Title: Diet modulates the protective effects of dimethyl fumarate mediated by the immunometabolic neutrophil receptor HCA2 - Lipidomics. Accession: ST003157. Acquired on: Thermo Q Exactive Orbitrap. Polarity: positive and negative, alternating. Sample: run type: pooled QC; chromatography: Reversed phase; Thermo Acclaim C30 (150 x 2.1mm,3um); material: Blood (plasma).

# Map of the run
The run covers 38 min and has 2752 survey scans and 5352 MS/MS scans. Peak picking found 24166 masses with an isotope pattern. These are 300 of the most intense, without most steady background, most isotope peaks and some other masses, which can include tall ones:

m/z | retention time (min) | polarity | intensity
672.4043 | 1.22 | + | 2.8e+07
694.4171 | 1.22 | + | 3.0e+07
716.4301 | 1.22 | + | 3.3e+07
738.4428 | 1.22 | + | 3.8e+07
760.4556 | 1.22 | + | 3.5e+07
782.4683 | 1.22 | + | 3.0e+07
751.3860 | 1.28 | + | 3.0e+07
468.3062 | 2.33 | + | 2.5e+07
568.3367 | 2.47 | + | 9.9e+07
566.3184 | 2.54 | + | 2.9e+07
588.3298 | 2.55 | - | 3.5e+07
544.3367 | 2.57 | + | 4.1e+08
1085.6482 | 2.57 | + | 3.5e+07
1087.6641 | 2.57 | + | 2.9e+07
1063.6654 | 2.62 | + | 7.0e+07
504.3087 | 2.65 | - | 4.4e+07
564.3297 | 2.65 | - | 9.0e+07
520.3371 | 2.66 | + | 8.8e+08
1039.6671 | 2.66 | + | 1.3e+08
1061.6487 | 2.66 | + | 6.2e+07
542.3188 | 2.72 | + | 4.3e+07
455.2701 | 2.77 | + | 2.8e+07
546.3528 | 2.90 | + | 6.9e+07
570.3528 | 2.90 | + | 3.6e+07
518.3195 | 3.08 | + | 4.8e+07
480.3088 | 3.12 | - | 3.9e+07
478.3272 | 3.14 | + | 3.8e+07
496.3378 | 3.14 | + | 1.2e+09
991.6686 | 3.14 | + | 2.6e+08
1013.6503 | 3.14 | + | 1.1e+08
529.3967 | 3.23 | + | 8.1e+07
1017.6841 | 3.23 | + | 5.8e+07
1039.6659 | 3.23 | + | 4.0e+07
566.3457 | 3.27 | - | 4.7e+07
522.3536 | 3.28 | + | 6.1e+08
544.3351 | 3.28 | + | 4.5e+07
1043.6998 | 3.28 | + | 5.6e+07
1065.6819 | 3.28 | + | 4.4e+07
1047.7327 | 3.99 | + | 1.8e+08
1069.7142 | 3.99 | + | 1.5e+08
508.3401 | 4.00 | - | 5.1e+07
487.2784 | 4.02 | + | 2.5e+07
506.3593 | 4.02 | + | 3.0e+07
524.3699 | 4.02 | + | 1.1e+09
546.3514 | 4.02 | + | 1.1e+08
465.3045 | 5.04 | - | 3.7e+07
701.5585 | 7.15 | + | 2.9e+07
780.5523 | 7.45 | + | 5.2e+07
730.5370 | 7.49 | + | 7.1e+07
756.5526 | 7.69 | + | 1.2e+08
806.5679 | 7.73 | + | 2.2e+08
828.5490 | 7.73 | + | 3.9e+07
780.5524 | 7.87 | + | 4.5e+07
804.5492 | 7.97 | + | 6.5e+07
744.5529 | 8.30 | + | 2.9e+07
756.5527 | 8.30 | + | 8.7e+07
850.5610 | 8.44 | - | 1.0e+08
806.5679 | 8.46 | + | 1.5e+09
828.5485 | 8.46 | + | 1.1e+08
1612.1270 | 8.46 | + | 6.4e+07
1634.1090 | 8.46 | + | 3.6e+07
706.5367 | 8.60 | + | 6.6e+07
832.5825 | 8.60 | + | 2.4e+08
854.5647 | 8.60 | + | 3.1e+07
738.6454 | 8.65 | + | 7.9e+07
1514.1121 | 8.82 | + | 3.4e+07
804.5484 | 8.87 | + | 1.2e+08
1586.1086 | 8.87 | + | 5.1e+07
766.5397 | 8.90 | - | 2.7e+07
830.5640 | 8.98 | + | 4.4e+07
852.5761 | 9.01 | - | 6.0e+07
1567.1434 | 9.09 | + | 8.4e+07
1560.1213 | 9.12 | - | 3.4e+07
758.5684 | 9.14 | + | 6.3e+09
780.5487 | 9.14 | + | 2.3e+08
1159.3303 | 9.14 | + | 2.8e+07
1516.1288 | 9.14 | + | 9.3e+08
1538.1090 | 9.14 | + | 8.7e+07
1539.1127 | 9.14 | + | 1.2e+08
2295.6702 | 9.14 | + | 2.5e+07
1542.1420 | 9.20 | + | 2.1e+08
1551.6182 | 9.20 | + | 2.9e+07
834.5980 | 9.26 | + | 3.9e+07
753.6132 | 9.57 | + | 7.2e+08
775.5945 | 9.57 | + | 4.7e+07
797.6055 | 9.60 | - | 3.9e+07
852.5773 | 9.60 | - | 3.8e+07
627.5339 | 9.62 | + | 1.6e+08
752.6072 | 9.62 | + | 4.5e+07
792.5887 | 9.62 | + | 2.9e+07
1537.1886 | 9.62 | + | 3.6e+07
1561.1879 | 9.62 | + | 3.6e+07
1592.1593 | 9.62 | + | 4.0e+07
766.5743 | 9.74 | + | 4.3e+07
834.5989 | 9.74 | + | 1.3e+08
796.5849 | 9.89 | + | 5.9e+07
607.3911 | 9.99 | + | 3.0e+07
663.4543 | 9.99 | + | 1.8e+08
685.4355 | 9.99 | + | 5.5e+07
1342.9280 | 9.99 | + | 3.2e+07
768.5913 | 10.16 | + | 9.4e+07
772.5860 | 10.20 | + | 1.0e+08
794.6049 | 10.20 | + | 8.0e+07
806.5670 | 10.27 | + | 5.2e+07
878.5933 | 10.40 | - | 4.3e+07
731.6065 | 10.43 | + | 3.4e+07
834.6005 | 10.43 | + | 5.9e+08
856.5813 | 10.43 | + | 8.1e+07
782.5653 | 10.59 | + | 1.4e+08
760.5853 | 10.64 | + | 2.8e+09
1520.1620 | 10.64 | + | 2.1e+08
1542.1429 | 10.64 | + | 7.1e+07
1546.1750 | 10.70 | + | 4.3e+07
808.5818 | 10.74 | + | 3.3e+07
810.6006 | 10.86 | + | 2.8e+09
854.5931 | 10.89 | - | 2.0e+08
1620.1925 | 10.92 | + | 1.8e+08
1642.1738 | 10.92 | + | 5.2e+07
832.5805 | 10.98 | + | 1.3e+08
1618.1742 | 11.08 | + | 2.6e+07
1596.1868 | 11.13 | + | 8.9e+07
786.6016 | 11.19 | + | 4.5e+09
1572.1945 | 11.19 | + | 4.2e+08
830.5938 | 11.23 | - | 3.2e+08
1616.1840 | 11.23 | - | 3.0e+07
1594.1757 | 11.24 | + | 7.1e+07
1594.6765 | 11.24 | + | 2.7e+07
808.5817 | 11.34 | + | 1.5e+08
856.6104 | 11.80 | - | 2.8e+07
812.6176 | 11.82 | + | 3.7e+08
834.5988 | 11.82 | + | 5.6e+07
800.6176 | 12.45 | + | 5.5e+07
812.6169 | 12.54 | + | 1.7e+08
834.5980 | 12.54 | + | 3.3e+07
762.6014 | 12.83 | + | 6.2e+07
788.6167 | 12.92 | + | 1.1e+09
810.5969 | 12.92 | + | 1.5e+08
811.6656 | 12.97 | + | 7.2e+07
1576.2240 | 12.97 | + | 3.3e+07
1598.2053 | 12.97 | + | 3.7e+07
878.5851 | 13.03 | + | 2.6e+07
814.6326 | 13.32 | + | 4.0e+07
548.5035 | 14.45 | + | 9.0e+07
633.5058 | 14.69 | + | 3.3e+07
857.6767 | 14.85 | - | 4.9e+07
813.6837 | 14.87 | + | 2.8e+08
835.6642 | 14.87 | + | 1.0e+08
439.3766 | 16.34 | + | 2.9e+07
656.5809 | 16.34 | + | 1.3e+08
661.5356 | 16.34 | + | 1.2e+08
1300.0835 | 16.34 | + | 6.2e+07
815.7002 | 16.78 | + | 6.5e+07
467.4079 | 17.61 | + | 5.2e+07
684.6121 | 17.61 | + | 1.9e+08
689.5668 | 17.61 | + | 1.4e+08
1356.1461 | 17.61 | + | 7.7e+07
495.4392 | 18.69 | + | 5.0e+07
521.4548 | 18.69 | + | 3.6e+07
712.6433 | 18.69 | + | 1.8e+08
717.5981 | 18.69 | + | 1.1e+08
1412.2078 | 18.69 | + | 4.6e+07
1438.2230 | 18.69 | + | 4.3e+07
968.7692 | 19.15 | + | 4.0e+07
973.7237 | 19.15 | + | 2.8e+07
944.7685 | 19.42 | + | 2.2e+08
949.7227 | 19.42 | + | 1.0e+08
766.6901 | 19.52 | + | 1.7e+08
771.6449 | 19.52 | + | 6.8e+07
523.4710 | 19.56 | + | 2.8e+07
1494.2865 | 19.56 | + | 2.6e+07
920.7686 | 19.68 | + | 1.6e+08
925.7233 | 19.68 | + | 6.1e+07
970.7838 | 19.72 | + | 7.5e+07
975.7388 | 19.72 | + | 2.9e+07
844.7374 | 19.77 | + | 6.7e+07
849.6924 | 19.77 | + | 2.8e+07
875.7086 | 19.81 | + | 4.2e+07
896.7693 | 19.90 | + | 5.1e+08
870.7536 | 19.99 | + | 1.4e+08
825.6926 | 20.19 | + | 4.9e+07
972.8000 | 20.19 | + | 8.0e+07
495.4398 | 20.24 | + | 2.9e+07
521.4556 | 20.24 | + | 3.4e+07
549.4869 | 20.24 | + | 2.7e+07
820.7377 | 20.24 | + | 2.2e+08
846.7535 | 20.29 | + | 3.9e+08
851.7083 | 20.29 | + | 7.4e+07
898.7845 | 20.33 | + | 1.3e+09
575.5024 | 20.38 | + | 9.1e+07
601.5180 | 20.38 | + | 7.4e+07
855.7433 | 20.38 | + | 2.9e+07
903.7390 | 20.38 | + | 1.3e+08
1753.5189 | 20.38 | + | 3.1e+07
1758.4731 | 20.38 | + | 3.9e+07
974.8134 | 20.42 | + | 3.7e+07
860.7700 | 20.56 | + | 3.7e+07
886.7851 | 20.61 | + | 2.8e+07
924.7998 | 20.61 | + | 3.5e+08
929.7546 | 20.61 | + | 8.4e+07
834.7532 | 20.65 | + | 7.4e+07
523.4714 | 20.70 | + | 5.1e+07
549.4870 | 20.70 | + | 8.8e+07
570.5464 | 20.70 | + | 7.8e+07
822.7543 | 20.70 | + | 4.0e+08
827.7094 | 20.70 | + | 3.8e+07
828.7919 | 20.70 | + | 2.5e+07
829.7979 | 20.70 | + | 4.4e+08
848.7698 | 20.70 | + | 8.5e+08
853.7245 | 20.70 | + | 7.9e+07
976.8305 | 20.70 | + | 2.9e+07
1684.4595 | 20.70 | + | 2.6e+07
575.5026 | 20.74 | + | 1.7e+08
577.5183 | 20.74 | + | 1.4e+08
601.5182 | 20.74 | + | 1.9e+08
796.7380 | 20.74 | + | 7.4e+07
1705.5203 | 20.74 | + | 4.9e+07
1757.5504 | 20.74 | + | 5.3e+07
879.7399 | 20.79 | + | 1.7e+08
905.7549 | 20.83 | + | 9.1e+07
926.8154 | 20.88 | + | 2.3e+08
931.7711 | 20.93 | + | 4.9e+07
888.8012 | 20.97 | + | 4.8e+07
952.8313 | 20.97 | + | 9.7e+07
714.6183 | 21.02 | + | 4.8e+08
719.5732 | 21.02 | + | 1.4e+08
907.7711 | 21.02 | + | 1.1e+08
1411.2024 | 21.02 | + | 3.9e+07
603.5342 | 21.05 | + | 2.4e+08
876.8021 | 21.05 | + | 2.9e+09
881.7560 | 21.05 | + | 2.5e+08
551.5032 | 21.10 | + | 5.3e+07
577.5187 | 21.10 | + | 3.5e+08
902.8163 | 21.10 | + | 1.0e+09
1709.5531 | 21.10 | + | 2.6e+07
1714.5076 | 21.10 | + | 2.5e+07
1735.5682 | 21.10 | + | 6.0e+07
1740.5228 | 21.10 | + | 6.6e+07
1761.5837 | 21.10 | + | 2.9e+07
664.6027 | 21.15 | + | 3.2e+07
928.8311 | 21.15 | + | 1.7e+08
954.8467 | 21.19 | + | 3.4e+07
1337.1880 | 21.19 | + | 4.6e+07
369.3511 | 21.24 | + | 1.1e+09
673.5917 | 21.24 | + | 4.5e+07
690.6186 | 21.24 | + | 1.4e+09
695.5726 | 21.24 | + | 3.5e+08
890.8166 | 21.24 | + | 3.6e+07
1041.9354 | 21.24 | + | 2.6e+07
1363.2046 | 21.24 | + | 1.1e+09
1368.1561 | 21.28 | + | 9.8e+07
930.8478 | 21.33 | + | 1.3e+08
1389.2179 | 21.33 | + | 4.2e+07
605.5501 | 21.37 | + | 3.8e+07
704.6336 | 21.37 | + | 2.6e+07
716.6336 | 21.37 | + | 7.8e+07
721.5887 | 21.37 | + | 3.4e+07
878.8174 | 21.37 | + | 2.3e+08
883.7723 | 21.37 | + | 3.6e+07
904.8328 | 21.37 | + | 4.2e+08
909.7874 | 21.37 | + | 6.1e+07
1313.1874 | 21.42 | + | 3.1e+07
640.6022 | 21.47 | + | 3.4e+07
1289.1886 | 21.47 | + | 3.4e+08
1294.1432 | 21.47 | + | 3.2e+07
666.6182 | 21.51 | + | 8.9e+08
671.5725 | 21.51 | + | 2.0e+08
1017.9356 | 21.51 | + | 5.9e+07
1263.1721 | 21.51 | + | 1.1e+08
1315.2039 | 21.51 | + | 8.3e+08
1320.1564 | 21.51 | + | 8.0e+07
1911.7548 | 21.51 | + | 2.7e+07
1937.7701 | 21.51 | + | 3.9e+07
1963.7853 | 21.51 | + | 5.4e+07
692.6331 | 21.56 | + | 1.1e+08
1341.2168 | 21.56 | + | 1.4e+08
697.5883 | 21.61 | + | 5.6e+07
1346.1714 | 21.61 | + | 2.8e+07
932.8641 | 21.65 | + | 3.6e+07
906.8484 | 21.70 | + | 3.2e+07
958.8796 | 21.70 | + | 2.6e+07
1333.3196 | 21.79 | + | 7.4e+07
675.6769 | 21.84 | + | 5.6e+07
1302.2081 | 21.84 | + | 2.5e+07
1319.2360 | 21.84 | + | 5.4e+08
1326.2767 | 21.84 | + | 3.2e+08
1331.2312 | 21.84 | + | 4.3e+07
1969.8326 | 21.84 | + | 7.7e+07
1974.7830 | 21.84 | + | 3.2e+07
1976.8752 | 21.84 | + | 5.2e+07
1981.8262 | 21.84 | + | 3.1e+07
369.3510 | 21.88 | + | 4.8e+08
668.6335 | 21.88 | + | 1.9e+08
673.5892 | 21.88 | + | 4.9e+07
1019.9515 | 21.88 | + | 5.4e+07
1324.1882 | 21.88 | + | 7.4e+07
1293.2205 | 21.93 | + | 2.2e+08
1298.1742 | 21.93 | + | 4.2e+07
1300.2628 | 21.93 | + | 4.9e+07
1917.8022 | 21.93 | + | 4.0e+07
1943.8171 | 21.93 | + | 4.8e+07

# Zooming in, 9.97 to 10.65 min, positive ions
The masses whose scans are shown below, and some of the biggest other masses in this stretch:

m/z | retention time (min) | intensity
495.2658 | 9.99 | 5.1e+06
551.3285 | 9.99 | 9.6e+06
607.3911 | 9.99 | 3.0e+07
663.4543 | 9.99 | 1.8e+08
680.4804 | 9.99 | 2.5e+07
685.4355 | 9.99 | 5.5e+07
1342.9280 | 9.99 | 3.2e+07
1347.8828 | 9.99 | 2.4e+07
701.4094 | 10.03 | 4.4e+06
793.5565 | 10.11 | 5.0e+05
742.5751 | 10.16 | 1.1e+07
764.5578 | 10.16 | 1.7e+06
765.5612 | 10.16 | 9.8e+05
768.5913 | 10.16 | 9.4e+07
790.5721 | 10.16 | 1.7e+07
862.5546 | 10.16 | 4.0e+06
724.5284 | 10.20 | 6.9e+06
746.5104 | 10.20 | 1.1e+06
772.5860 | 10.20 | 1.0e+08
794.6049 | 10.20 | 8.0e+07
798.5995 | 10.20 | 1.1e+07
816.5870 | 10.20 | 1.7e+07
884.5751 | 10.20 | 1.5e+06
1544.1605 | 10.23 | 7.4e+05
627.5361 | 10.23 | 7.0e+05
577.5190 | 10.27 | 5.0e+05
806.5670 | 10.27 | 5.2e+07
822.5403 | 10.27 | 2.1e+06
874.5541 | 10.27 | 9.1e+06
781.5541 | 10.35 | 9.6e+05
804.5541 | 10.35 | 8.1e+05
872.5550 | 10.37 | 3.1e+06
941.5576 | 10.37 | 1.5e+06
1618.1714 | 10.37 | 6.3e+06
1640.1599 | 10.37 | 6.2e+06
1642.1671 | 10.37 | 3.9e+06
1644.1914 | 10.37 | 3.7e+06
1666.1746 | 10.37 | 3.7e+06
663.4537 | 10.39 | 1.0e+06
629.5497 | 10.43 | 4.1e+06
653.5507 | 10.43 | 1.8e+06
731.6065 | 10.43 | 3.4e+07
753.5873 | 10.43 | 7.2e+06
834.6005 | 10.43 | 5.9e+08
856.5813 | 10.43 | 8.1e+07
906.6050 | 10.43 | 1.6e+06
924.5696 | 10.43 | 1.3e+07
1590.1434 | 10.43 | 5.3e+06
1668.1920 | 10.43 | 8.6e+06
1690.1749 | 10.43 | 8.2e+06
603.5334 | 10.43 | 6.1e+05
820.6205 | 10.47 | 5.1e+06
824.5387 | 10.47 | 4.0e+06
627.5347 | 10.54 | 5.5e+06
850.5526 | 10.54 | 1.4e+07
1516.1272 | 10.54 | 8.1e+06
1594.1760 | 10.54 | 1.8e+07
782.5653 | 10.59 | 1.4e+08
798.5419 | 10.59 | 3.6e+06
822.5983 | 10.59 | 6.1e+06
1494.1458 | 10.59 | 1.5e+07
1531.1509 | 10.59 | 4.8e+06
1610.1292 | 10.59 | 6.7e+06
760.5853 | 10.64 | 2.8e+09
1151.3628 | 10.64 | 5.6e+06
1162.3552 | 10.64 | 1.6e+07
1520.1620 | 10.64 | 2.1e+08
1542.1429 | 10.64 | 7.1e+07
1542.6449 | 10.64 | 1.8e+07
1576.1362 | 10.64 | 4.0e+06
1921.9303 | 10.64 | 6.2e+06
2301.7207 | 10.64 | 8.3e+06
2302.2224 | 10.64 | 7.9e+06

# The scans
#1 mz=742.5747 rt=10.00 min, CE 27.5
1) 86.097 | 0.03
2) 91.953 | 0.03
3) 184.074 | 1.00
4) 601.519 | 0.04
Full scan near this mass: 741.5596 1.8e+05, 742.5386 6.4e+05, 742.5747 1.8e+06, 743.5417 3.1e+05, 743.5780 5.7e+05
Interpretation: ether phosphatidylcholine; PC O-34:3; C42H80NO7P; [M+H]+.
Peaks: m/z 601.519 C39H69O4+ | m/z 184.074 C5H15NO4P+

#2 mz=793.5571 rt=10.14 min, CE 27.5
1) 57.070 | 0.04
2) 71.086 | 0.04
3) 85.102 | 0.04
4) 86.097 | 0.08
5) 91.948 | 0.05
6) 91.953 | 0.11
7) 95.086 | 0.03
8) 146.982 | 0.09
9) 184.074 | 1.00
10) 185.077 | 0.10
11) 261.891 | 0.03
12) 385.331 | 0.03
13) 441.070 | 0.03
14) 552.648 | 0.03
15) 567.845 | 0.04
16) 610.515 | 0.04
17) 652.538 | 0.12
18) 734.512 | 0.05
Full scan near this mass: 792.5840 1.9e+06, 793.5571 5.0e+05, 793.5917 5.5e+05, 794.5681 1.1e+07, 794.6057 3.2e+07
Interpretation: By mass alone: 86.097 C5H12N+. The spectrum may be mixed.

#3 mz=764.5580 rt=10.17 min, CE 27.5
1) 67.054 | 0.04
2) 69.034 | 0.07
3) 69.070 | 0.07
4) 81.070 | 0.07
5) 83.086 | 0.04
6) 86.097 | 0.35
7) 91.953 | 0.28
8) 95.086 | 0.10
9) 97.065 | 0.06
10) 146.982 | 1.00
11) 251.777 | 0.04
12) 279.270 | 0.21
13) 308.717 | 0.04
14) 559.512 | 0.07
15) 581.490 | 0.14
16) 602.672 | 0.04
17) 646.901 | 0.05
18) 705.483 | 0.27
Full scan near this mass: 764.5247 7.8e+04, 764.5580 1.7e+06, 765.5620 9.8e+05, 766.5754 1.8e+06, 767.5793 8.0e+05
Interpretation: Comes out with scan 1, and together they fit one molecule, C42H80NO7P, as [M+H]+ there and [M+Na]+ here. That would make the ion C42H80NNaO7P+.
Peaks: m/z 705.483 C39H71NaO7P+ (C3H9N lost) | m/z 279.270 C19H35O+ | m/z 146.982 C2H5NaO4P+ | m/z 97.065 C6H9O+ | m/z 95.086 C7H11+ | m/z 86.097 C5H12N+ | m/z 83.086 C6H11+ | m/z 81.070 C6H9+ | m/z 69.070 C5H9+ | m/z 69.034 C4H5O+

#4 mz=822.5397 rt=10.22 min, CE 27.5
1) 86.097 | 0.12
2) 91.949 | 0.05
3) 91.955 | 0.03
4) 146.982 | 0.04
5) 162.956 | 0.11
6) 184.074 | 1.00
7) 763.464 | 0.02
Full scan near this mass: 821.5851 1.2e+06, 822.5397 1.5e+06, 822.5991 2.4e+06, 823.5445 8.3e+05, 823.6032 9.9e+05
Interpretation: Probably PC 36:3, C44H82NO8P, as [M+K]+. This ion alone may not settle the call. (p = 0.84) The spectrum may be mixed.
Peaks: m/z 162.956 C2H5KO4P+ | m/z 86.097 C5H12N+

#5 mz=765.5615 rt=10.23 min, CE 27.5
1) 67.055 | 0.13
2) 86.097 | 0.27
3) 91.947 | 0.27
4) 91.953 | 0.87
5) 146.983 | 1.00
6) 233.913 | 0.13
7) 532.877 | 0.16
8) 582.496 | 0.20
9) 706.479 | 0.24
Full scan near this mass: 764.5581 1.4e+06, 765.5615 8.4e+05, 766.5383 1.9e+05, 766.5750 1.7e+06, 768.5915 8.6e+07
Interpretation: Probably PC O-34:3, C42H80NO7P, as [M+Na]+. The selected precursor is its M+1 isotope peak. (p = 0.83)

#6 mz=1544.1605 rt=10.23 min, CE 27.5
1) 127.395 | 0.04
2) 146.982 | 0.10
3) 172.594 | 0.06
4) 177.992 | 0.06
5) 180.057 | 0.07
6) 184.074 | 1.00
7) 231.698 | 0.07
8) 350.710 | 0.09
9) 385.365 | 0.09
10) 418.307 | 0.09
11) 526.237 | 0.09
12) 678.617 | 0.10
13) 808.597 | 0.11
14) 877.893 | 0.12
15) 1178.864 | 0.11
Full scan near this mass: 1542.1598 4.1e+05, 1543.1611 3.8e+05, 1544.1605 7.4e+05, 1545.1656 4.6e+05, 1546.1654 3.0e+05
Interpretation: Best ion formula, uncertain: C86H165N2O16P2+.
Peaks: m/z 418.307 C22H45NO4P+ | m/z 184.074 C5H15NO4P+

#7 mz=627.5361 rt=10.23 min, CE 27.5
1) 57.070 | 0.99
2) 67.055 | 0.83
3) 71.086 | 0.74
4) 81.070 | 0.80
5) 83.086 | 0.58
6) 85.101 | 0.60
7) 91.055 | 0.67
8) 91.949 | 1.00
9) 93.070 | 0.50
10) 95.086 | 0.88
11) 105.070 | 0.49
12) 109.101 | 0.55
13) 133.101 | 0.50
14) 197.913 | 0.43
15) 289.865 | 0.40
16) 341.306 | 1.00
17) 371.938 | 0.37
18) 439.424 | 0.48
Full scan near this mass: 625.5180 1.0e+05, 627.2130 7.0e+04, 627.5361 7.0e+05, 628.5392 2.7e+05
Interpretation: Best ion formula, uncertain: C41H71O4+. The call may need more than this one scan. (p = 0.62).
Peaks: m/z 341.306 C21H41O3+ | m/z 133.101 C10H13+ | m/z 109.101 C8H13+ | m/z 105.070 C8H9+ | m/z 95.086 C7H11+ | m/z 93.070 C7H9+ | m/z 91.055 C7H7+ | m/z 85.101 C6H13+ | m/z 83.086 C6H11+ | m/z 81.070 C6H9+ | m/z 71.086 C5H11+ | m/z 67.055 C5H7+ | m/z 57.070 C4H9+

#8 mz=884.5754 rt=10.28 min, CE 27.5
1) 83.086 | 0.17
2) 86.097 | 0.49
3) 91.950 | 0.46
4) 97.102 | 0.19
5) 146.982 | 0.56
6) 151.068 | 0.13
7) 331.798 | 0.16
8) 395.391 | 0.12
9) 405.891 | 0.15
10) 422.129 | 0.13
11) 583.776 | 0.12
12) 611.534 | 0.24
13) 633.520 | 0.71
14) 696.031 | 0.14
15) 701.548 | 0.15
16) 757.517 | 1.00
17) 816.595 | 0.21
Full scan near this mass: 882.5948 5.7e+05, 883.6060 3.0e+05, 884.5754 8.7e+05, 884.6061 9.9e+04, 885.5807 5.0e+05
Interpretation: By mass alone: 97.102 C7H13+, 86.097 C5H12N+, 83.086 C6H11+.

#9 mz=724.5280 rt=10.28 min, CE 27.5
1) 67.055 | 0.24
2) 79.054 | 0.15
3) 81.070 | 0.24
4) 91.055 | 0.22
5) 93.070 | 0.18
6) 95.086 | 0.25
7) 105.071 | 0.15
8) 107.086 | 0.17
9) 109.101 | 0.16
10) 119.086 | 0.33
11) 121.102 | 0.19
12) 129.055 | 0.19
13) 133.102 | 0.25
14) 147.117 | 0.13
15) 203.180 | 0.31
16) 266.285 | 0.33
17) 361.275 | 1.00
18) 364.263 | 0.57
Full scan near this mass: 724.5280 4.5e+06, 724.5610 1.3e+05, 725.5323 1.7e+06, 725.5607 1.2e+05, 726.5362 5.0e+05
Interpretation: Ion formula C41H75NO7P+; adduct and structure open. (p = 1.00). Likely class: Glycerophospholipids.
Peaks: m/z 361.275 C23H37O3+ | m/z 266.285 C18H36N+ | m/z 203.180 C15H23+ | m/z 147.117 C11H15+ | m/z 133.102 C10H13+ | m/z 129.055 C6H9O3+ | m/z 121.102 C9H13+ | m/z 119.086 C9H11+ | m/z 109.101 C8H13+ | m/z 107.086 C8H11+ | m/z 105.071 C8H9+ | m/z 95.086 C7H11+ | m/z 93.070 C7H9+ | m/z 91.055 C7H7+ | m/z 81.070 C6H9+ | m/z 79.054 C6H7+ | m/z 67.055 C5H7+

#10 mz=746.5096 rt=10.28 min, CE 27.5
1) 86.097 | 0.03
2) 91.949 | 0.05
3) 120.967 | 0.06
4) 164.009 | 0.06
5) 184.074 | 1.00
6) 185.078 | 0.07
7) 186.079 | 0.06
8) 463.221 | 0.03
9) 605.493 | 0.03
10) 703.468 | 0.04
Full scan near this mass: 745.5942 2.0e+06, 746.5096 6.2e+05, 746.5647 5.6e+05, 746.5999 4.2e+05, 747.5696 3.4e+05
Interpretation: Ion formula C41H74NNaO7P+; adduct and structure open. (p = 0.98). Likely class: Glycerophospholipids. This ion alone may not settle the call.
Peaks: m/z 164.009 C2H8NNaO4P+

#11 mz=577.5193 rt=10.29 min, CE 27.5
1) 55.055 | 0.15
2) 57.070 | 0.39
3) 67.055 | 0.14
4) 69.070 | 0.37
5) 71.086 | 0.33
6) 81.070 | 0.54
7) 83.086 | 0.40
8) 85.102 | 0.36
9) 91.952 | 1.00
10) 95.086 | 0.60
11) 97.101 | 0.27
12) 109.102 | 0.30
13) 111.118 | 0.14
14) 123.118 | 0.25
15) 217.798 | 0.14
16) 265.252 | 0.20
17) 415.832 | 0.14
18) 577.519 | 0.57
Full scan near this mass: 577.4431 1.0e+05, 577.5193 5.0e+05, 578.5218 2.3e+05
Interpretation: Best ion formula, uncertain: C37H69O4+. (p = 0.82). Likely class: Glycerolipids.
Peaks: m/z 577.519 precursor | m/z 265.252 C18H33O+ | m/z 123.118 C9H15+ | m/z 111.118 C8H15+ | m/z 109.102 C8H13+ | m/z 97.101 C7H13+ | m/z 95.086 C7H11+ | m/z 85.102 C6H13+ | m/z 83.086 C6H11+ | m/z 81.070 C6H9+ | m/z 71.086 C5H11+ | m/z 69.070 C5H9+ | m/z 67.055 C5H7+ | m/z 57.070 C4H9+ | m/z 55.055 C4H7+

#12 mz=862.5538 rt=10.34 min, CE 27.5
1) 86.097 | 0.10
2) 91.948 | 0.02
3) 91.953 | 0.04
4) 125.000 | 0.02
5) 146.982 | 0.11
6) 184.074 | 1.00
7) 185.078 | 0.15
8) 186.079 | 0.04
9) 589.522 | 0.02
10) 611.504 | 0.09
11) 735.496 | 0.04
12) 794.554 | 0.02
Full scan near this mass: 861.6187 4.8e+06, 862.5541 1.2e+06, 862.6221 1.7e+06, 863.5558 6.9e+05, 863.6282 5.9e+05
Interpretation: Best ion formula, uncertain: C46H82NNaO10P+. This ion alone may not settle the call. (p = 0.83) The spectrum may be mixed.
Peaks: m/z 146.982 C2H5NaO4P+ | m/z 86.097 C5H12N+

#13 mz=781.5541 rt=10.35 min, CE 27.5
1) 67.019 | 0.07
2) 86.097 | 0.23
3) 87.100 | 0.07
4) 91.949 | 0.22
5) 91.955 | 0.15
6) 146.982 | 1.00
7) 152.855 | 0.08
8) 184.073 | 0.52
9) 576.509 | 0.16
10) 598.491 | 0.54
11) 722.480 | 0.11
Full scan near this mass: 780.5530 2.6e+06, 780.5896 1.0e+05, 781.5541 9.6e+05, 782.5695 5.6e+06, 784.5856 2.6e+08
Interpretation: [M+Na]+ of PC 34:2, C42H80NO8P. The selected precursor is its M+1 isotope peak. (p = 0.92)

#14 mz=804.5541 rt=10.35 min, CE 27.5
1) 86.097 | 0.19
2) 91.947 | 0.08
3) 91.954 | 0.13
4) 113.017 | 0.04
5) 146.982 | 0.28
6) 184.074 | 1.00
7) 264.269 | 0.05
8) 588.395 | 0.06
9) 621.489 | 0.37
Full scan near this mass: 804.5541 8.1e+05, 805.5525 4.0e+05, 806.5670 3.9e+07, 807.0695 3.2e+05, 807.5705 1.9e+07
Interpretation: Probably PC 38:7, C46H78NO8P, as [M+H]+. A better scan would help confirm this. (p = 0.85).
Peaks: m/z 264.269 C18H34N+ | m/z 184.074 C5H15NO4P+ | m/z 86.097 C5H12N+

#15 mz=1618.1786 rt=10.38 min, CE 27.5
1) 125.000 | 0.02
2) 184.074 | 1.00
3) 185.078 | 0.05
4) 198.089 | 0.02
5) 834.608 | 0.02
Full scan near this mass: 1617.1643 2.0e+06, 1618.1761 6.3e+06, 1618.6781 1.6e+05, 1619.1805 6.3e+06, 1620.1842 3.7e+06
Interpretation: Best ion formula, uncertain: C90H168N2NaO16P2+.

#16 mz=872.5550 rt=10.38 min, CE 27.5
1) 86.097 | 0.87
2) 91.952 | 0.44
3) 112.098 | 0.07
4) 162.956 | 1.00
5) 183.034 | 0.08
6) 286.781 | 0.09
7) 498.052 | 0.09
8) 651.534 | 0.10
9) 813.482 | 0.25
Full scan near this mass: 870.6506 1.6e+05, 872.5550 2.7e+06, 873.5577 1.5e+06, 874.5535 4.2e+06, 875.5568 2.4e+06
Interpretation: Probably PC 40:6, C48H84NO8P, as [M+K]+. This ion alone may not settle the call. (p = 0.81).
Peaks: m/z 813.482 C45H75KO8P+ (C3H9N lost) | m/z 162.956 C2H5KO4P+ | m/z 86.097 C5H12N+

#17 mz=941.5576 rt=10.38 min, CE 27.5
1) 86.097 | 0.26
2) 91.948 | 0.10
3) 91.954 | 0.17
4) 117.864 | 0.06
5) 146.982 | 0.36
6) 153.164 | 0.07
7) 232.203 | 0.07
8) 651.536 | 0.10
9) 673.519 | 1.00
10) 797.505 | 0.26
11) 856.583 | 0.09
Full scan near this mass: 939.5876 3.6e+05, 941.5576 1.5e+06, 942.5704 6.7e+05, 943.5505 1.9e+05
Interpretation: By mass alone: 153.164 C11H21+, 86.097 C5H12N+.

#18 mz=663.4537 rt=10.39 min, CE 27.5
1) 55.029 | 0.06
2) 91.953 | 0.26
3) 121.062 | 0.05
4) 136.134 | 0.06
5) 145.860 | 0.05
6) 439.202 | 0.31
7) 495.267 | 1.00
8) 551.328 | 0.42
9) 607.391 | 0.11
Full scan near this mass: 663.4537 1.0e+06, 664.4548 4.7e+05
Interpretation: [M+H]+ of C42H63O4P; probably Tris(2,4-di-tert-butylphenyl)phosphate, CC(C)(C)c1ccc(OP(=O)(Oc2ccc(C(C)(C)C)cc2C(C)(C)C)Oc2ccc(C(C)(C)C)cc2C(C)(C)C)c(C(C)(C)C)c1 or a near isomer. (p = 0.73). Likely class: Organic phosphoric acids and derivatives.
Chance of each structure for C42H63O4P [M+H]+: 0.39 Tris(2,4-di-tert-butylphenyl)phosphate, CC(C)(C)c1ccc(OP(=O)(Oc2ccc(C(C)(C)C)cc2C(C)(C)C)Oc2ccc(C(C)(C)C)cc2C(C)(C)C)c(C(C)(C)C)c1 | 0.04 tris(3,5-ditert-butylphenyl) phosphate, CC(C)(C)c1cc(OP(=O)(Oc2cc(C(C)(C)C)cc(C(C)(C)C)c2)Oc2cc(C(C)(C)C)cc(C(C)(C)C)c2)cc(C(C)(C)C)c1 | 0.57 not listed
Peaks: m/z 607.391 C38H56O4P+ (C4H8 lost) | m/z 551.328 C34H48O4P+ (C8H16 lost) | m/z 495.267 C30H40O4P+ (C12H24 lost) | m/z 439.202 C26H32O4P+

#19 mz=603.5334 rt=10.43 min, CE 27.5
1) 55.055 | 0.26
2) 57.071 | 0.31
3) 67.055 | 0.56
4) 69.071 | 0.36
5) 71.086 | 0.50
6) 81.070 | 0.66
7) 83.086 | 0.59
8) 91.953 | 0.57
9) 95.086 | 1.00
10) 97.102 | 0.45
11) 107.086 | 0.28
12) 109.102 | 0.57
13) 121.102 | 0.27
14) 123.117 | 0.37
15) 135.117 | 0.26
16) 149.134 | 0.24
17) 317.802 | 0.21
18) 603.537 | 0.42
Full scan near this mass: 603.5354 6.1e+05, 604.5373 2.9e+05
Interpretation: Likely formula C39H72O5 ([M+H-H2O]+, ion C39H71O4+). (p = 0.80).
Peaks: m/z 603.537 precursor | m/z 149.134 C11H17+ | m/z 135.117 C10H15+ | m/z 123.117 C9H15+ | m/z 121.102 C9H13+ | m/z 109.102 C8H13+ | m/z 107.086 C8H11+ | m/z 97.102 C7H13+ | m/z 95.086 C7H11+ | m/z 83.086 C6H11+ | m/z 81.070 C6H9+ | m/z 71.086 C5H11+ | m/z 69.071 C5H9+ | m/z 67.055 C5H7+ | m/z 57.071 C4H9+ | m/z 55.055 C4H7+

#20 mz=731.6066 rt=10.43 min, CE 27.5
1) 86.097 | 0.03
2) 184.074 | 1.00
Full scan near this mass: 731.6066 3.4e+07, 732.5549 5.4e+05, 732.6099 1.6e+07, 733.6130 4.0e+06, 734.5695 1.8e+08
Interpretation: Level 3: SM 36:1;O2 | C41H83N2O6P | [M+H]+.
Peaks: m/z 184.074 C5H15NO4P+

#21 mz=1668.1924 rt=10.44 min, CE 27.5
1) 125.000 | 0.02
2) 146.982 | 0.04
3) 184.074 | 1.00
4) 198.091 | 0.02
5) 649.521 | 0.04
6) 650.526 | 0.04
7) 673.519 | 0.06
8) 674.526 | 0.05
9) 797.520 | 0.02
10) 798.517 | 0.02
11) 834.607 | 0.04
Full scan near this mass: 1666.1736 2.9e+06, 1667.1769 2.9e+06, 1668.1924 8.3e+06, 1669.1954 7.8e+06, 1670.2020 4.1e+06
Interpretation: [2M+H]+ of PC 40:6, C48H84NO8P. This ion alone may not settle the call. (p = 0.91).
Peaks: m/z 184.074 C5H15NO4P+

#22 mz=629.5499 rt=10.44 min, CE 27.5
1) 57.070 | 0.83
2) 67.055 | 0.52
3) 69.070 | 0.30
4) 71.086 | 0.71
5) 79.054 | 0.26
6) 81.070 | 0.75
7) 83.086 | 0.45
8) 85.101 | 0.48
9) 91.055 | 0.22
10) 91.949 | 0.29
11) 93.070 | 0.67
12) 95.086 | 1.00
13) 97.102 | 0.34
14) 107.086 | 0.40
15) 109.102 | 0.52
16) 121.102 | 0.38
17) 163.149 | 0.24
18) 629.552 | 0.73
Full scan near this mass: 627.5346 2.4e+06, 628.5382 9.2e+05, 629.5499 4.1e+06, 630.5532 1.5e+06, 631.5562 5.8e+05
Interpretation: Best ion formula, uncertain: C41H73O4+. (p = 0.74).
Peaks: m/z 629.552 precursor | m/z 163.149 C12H19+ | m/z 121.102 C9H13+ | m/z 109.102 C8H13+ | m/z 107.086 C8H11+ | m/z 97.102 C7H13+ | m/z 95.086 C7H11+ | m/z 93.070 C7H9+ | m/z 91.055 C7H7+ | m/z 85.101 C6H13+ | m/z 83.086 C6H11+ | m/z 81.070 C6H9+ | m/z 79.054 C6H7+ | m/z 71.086 C5H11+ | m/z 69.070 C5H9+ | m/z 67.055 C5H7+ | m/z 57.070 C4H9+

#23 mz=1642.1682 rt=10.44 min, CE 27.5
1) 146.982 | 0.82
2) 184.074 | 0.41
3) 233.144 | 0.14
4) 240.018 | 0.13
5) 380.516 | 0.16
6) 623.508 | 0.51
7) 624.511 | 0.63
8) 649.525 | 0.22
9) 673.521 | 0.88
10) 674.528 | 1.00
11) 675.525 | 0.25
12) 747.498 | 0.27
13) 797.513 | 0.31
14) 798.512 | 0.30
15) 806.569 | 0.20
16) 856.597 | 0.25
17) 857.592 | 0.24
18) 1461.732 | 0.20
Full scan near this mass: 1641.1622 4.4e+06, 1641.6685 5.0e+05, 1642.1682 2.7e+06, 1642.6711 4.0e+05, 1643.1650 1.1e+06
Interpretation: Ion formula C92H168N2NaO16P2+; adduct and structure open. This ion alone may not settle the call. Much of the strong signal is not assigned to this ion.

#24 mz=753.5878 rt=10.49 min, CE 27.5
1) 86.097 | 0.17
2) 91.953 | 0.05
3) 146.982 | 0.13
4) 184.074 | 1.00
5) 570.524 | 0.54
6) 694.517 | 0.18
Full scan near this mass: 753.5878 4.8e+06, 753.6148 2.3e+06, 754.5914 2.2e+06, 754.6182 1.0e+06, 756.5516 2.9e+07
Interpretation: Elutes with scan 20, and together they fit one molecule, C41H83N2O6P, as [M+H]+ there and [M+Na]+ here. The ion is then C41H83N2NaO6P+.
Peaks: m/z 694.517 C38H74NNaO6P+ (C3H9N lost) | m/z 146.982 C2H5NaO4P+ | m/z 86.097 C5H12N+

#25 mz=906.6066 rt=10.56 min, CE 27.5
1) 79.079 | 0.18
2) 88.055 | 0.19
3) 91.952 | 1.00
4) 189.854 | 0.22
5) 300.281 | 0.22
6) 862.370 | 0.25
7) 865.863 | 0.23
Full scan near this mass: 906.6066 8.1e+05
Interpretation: Best ion formula, uncertain: C47H89NO13P+. This ion alone may not settle the call. Much of the strong signal is not assigned to this ion.

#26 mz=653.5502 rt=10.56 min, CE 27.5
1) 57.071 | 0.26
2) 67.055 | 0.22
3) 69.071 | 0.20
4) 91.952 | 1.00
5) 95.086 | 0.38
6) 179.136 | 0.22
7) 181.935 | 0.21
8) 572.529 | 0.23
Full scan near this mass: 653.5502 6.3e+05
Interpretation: Best ion formula, uncertain: C43H73O4+. A better scan would help confirm this. Much of the strong signal is not assigned to this ion.

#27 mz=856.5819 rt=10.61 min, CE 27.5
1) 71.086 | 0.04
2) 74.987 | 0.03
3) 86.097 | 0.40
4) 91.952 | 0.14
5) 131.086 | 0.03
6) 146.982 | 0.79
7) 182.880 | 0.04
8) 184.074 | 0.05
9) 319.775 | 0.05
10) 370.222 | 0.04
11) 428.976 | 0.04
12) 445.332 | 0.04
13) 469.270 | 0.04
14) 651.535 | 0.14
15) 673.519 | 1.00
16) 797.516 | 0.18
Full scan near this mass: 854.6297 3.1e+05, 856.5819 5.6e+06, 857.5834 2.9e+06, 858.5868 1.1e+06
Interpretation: This mass peaks at the same time as that of scan 16, and the two masses fit one molecule, C48H84NO8P, as [M+K]+ there and [M+Na]+ here. That would make the ion C48H84NNaO8P+.
Peaks: m/z 797.516 C45H75NaO8P+ (C3H9N lost) | m/z 146.982 C2H5NaO4P+ | m/z 86.097 C5H12N+ | m/z 71.086 C5H11+

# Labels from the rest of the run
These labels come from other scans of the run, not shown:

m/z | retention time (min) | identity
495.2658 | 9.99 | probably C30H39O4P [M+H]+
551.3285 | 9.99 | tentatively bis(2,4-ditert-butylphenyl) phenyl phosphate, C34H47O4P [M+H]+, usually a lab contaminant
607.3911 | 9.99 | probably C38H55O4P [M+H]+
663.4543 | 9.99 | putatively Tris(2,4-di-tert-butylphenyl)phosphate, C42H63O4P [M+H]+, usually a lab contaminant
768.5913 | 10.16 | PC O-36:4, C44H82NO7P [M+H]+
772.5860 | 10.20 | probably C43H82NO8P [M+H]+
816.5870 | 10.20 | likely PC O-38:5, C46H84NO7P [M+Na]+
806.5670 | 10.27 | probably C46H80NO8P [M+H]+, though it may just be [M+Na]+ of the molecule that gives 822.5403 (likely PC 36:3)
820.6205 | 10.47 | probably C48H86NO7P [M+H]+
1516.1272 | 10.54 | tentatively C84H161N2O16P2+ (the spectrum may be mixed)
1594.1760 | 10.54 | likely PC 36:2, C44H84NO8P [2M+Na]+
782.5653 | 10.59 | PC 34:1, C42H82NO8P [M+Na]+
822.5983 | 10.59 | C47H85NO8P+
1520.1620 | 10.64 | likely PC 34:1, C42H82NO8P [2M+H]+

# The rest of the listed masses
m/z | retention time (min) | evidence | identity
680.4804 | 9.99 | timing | probably [M+NH4]+ of the molecule that gives 663.4543 (putatively Tris(2,4-di-tert-butylphenyl)phosphate), usually a lab contaminant
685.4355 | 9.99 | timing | probably [M+Na]+ of the molecule that gives 663.4543 (putatively Tris(2,4-di-tert-butylphenyl)phosphate), usually a lab contaminant
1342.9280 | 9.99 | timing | probably [2M+NH4]+ of the molecule that gives 663.4543 (putatively Tris(2,4-di-tert-butylphenyl)phosphate), usually a lab contaminant
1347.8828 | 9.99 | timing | probably [2M+Na]+ of the molecule that gives 663.4543 (putatively Tris(2,4-di-tert-butylphenyl)phosphate), usually a lab contaminant
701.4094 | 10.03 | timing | probably [M+K]+ of the molecule that gives 663.4543 (putatively Tris(2,4-di-tert-butylphenyl)phosphate), usually a lab contaminant
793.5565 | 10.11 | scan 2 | unassigned
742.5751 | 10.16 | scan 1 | PC O-34:3, C42H80NO7P [M+H]+
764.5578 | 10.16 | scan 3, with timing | probably [M+Na]+ of the molecule that gives 742.5751 (PC O-34:3)
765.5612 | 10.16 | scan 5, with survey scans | probably an isotope peak of 764.5578
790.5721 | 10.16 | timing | probably [M+Na]+ of the molecule that gives 768.5913 (PC O-36:4)
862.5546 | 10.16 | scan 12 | tentatively C46H82NNaO10P+ (the spectrum may be mixed)
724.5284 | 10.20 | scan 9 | C41H75NO7P+
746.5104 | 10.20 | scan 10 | probably C41H74NNaO7P+
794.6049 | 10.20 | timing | probably [M+H]+ of the molecule that gives 816.5870 (likely PC O-38:5)
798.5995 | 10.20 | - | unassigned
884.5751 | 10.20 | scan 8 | unassigned
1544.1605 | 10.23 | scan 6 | tentatively C86H165N2O16P2+
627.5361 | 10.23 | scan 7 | tentatively C41H71O4+
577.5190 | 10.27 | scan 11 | tentatively C37H69O4+
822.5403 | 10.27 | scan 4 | likely PC 36:3, C44H82NO8P [M+K]+ (the spectrum may be mixed)
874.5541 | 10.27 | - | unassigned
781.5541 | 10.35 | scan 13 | perhaps an isotope peak of C42H80NNaO8P+
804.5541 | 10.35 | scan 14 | likely PC 38:7, C46H78NO8P [M+H]+
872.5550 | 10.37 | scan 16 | likely PC 40:6, C48H84NO8P [M+K]+
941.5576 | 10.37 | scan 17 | unassigned
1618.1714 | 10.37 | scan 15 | tentatively C90H168N2NaO16P2+
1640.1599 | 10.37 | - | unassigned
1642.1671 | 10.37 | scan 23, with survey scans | probably an isotope peak of 1640.1599, and not the ion that its scan alone suggests
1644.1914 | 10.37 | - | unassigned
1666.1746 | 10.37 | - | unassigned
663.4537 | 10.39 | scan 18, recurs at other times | likely Tris(2,4-di-tert-butylphenyl)phosphate or an isomer, C42H63O4P [M+H]+, usually a lab contaminant (perhaps background, or a peak's tail)
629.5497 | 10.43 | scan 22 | tentatively C41H73O4+
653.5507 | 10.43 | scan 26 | tentatively C43H73O4+ (the spectrum may be mixed)
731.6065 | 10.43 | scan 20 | SM 36:1;O2, C41H83N2O6P [M+H]+
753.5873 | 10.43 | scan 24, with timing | probably [M+Na]+ of the molecule that gives 731.6065 (SM 36:1;O2)
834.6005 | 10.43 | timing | probably [M+H]+ of the molecule that gives 872.5550 (likely PC 40:6)
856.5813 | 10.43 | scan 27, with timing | probably [M+Na]+ of the molecule that gives 872.5550 (likely PC 40:6)
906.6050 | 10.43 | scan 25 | tentatively C47H89NO13P+ (the spectrum may be mixed)
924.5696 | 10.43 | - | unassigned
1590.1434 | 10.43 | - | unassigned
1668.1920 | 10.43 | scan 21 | likely PC 40:6, C48H84NO8P [2M+H]+
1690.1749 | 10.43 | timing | probably [2M+Na]+ of the molecule that gives 1668.1920 (likely PC 40:6)
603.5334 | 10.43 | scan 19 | probably C39H72O5 [M+H-H2O]+
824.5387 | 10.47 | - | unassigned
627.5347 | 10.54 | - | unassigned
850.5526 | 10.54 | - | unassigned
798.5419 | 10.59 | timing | probably [M+K]+ of the molecule that gives 782.5653 (PC 34:1)
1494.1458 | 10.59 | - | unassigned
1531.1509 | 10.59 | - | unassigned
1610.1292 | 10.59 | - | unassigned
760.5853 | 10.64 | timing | probably [M+H]+ of the molecule that gives 782.5653 (PC 34:1)
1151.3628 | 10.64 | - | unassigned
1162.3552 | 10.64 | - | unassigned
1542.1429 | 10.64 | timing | probably [2M+Na]+ of the molecule that gives 782.5653 (PC 34:1)
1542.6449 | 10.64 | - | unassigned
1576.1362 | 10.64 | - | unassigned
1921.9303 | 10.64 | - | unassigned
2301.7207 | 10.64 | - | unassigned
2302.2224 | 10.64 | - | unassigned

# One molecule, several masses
- At 9.99 min, 6 masses probably come from one molecule, putatively Tris(2,4-di-tert-butylphenyl)phosphate (C42H63O4P), usually a lab contaminant: 663.4543 [M+H]+, 685.4355 [M+Na]+, 680.4804 [M+NH4]+, 701.4094 [M+K]+, 1347.8828 [2M+Na]+ and 1342.9280 [2M+NH4]+.
- At 10.16 min, 2 masses probably come from one molecule, PC O-34:3 (C42H80NO7P): 742.5751 [M+H]+ and 764.5578 [M+Na]+.
- At 10.16 min, 2 masses probably come from one molecule, PC O-36:4 (C44H82NO7P): 768.5913 [M+H]+ and 790.5721 [M+Na]+.
- At 10.20 min, 2 masses probably come from one molecule, likely PC O-38:5 (C46H84NO7P): 816.5870 [M+Na]+ and 794.6049 [M+H]+.
- At 10.37 min, 3 masses probably come from one molecule, likely PC 40:6 (C48H84NO8P): 872.5550 [M+K]+, 834.6005 [M+H]+ and 856.5813 [M+Na]+.
- At 10.43 min, 2 masses probably come from one molecule, SM 36:1;O2 (C41H83N2O6P): 731.6065 [M+H]+ and 753.5873 [M+Na]+.
- At 10.43 min, 2 masses probably come from one molecule, likely PC 40:6 (C48H84NO8P): 1668.1920 [2M+H]+ and 1690.1749 [2M+Na]+.
- At 10.59 min, 4 masses probably come from one molecule, PC 34:1 (C42H82NO8P): 782.5653 [M+Na]+, 760.5853 [M+H]+, 798.5419 [M+K]+ and 1542.1429 [2M+Na]+.